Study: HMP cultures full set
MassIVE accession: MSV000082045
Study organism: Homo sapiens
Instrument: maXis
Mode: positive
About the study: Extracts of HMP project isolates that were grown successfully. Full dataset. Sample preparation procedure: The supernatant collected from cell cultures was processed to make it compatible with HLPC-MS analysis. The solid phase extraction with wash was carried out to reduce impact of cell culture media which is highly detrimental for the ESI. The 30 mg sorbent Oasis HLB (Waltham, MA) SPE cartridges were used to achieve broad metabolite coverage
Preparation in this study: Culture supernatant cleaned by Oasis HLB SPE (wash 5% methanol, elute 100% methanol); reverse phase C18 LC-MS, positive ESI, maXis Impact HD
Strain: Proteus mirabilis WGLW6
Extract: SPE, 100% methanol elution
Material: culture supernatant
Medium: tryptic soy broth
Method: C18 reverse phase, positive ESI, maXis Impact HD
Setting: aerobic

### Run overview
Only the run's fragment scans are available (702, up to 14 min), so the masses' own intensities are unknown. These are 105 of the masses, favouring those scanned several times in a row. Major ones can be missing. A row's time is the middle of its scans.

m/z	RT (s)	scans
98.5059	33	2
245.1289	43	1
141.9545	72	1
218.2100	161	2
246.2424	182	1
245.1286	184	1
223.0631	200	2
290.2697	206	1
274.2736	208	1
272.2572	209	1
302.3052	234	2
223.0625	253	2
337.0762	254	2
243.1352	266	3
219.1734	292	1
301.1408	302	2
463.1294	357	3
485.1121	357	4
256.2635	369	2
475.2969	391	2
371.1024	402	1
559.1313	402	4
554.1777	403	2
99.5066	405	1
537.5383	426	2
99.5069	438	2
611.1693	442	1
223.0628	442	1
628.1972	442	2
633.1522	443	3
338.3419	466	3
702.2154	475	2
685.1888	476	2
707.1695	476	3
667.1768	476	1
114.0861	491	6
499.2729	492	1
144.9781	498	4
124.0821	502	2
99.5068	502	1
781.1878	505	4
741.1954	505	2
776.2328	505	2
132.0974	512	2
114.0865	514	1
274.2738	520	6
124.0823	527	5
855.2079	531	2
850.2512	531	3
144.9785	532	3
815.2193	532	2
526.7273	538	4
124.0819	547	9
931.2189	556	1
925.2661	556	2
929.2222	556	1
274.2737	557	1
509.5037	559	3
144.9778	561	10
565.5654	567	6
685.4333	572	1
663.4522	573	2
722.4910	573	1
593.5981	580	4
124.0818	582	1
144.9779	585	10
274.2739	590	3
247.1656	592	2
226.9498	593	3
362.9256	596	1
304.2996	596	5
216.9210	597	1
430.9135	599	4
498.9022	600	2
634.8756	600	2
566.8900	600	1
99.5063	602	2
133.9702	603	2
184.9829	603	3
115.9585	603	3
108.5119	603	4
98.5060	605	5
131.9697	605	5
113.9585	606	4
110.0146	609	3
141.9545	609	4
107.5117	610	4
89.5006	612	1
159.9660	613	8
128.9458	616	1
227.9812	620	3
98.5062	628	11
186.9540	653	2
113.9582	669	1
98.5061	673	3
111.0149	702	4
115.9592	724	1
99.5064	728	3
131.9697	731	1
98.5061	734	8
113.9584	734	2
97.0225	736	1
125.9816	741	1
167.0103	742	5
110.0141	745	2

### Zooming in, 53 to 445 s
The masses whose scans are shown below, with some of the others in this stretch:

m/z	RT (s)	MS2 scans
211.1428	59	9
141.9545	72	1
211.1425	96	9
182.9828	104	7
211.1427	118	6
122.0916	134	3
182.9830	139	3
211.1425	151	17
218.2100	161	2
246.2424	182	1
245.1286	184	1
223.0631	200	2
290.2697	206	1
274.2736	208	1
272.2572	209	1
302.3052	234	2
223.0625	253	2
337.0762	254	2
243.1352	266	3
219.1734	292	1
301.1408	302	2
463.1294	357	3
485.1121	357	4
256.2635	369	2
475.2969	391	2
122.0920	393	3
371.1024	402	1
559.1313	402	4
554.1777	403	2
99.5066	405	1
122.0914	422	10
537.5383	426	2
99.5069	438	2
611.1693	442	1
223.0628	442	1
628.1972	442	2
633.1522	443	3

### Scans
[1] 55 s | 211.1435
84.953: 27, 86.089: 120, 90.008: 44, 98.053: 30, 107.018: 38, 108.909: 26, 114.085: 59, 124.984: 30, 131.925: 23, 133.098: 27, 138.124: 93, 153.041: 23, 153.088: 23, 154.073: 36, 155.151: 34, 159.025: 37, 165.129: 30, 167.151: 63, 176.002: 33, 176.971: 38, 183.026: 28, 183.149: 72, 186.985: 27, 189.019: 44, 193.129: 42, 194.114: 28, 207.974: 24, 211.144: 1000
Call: Tentative composition C11H19N2O2+.

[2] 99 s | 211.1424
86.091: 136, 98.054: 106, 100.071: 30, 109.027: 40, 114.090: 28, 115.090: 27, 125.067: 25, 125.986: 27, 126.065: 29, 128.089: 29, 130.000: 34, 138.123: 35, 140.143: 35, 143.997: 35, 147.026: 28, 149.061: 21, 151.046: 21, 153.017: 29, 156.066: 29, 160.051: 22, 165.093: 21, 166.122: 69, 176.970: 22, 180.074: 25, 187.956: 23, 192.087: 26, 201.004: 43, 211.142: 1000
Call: Tentative composition C11H19N2O2+. This scan alone may not settle the call.

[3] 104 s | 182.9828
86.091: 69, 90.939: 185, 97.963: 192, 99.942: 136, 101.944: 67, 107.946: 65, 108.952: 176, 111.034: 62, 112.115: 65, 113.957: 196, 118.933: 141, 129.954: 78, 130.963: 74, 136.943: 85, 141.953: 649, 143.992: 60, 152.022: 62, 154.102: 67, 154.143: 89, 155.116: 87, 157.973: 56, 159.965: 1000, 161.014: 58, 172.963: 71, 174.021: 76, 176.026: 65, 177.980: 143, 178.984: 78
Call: Likely inorganic or metal-containing ion. This scan alone may not settle the call.

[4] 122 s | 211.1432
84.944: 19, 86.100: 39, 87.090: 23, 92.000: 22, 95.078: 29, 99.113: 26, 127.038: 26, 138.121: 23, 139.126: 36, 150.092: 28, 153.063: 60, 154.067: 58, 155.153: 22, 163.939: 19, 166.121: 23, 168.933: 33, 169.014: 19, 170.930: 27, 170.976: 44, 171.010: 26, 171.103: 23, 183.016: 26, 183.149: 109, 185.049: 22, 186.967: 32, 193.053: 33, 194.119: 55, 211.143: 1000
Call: Tentative composition C11H19N2O2+.

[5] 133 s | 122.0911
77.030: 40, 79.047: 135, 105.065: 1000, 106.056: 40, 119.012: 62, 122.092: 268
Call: Precursor loses NH3 to 105.065.

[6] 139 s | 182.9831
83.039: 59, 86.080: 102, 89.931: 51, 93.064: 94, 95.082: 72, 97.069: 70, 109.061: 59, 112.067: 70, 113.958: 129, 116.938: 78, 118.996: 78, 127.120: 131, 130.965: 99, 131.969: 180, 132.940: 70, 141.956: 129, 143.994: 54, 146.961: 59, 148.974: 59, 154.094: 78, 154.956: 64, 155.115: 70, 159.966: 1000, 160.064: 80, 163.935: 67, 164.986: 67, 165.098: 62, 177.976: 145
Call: Likely inorganic or metal-containing ion. This scan alone may not settle the call.

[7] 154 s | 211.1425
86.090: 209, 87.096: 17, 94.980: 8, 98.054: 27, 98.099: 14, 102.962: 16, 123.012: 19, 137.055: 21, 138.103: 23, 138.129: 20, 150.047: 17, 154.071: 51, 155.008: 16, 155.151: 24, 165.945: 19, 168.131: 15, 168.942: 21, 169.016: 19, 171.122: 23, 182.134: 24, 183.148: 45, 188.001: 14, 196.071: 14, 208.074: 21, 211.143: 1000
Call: Ion formula C11H19N2O2+; adduct and structure open. This scan alone may not settle the call.

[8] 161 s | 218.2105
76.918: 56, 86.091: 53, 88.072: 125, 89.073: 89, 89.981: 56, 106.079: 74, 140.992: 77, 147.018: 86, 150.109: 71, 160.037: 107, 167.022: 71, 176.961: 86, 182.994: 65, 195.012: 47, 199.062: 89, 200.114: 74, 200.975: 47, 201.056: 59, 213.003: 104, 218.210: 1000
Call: Tentative composition C12H28NO2+. This scan alone may not settle the call.

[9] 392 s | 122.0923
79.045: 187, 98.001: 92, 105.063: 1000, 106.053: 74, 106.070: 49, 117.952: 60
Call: Tentative composition C3H12N3O2+. This scan alone may not settle the call.

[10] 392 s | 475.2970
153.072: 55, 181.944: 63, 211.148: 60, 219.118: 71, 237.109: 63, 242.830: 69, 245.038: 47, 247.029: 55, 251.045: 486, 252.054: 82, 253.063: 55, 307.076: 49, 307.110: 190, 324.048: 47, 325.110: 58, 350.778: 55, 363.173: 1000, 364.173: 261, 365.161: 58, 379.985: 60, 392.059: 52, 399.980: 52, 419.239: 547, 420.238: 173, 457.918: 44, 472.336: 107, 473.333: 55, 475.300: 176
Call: Likely formula C28H43O4P ([M+H]+, ion C28H44O4P+). Class: Organic phosphoric acids and derivatives.
Annotated peaks:
211.148: C16H19+
219.118: C17H15+
251.045: C12H12O4P+
307.110: C16H20O4P+ loss of C12H24
363.173: C20H28O4P+ loss of C8H16
475.300: precursor

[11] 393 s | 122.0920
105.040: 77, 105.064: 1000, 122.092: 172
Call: Likely formula C3H11N3O2 ([M+H]+, ion C3H12N3O2+). This scan alone may not settle the call.
Annotated peaks:
105.064: C3H9N2O2+ loss of NH3
122.092: precursor

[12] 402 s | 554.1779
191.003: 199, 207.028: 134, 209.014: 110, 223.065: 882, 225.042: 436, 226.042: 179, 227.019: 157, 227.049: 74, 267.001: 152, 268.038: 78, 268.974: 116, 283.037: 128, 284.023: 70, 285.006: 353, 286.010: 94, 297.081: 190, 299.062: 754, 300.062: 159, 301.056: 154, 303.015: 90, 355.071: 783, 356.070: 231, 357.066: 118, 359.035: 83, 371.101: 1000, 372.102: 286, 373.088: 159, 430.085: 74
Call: Likely siloxane background ion.

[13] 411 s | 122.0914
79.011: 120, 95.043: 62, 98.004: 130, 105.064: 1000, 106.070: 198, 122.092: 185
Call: Tentative composition C3H12N3O2+. This scan alone may not settle the call.

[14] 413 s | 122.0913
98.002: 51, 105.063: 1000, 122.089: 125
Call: Tentative composition C3H12N3O2+. This scan alone may not settle the call.

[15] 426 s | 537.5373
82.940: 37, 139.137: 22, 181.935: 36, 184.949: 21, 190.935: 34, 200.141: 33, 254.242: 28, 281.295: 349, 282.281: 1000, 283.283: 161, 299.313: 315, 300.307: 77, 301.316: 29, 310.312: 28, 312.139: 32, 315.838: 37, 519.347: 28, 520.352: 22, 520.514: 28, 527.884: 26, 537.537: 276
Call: Tentative composition C34H69N2O2+. This scan alone may not settle the call.

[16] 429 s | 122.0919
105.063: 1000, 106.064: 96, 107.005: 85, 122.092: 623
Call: Tentative composition C3H12N3O2+. This scan alone may not settle the call.

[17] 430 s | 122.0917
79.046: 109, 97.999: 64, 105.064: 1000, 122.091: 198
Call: Tentative composition C3H12N3O2+. This scan alone may not settle the call.

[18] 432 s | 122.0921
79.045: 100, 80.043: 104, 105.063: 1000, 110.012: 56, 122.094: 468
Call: Tentative composition C3H12N3O2+. This scan alone may not settle the call.

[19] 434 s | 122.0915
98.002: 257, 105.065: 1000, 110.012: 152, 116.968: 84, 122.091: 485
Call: Tentative composition C3H12N3O2+. This scan alone may not settle the call.
Annotated peaks:
105.065: C3H9N2O2+ loss of NH3
122.091: precursor

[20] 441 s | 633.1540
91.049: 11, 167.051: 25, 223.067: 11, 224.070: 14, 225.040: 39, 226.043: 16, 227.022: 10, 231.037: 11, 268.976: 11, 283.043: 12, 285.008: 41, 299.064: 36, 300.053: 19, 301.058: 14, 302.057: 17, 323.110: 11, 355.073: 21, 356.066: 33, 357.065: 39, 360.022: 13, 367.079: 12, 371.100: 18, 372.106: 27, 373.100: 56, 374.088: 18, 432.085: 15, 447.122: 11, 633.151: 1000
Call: Ranked ion formulas (unconfirmed): C28H29N2O15+, score 0.16.

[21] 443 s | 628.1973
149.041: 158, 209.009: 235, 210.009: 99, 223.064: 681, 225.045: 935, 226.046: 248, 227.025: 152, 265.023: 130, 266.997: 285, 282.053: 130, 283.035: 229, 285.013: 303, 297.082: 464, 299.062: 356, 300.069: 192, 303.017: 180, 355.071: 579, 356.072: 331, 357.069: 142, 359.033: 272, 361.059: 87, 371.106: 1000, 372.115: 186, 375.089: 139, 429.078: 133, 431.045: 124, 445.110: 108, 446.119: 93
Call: Likely siloxane background ion. This scan alone may not settle the call.

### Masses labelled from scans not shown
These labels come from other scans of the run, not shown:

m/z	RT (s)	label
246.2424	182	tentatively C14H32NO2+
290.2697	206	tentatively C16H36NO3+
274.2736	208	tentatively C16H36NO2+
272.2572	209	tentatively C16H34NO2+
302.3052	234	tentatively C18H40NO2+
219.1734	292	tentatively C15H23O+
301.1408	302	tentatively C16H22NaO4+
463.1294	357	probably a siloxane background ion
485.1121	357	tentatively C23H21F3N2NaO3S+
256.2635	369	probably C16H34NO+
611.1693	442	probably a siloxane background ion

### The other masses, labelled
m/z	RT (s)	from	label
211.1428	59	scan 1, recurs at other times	tentatively C11H19N2O2+ (perhaps background, or a peak's tail)
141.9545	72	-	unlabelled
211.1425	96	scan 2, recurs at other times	tentatively C11H19N2O2+ (perhaps background, or a peak's tail)
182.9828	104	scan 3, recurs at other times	probably an inorganic or metal-containing ion (perhaps background, or a peak's tail)
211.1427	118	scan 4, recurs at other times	tentatively C11H19N2O2+ (perhaps background, or a peak's tail)
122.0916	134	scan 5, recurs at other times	unlabelled (perhaps background, or a peak's tail)
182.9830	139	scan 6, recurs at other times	probably an inorganic or metal-containing ion (perhaps background, or a peak's tail)
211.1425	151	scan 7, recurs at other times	probably C11H19N2O2+ (perhaps background, or a peak's tail)
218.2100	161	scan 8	tentatively C12H28NO2+
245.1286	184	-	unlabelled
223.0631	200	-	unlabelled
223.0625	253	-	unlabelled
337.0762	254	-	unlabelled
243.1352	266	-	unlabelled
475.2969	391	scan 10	probably C28H43O4P [M+H]+
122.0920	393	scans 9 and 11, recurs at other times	probably C3H11N3O2 [M+H]+ (perhaps background, or a peak's tail)
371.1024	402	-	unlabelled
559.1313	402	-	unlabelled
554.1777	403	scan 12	probably a siloxane background ion
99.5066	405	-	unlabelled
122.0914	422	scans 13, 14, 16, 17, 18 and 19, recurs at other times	tentatively C3H12N3O2+ (perhaps background, or a peak's tail)
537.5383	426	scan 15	tentatively C34H69N2O2+
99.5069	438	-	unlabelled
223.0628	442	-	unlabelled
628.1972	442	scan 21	probably a siloxane background ion
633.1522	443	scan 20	unlabelled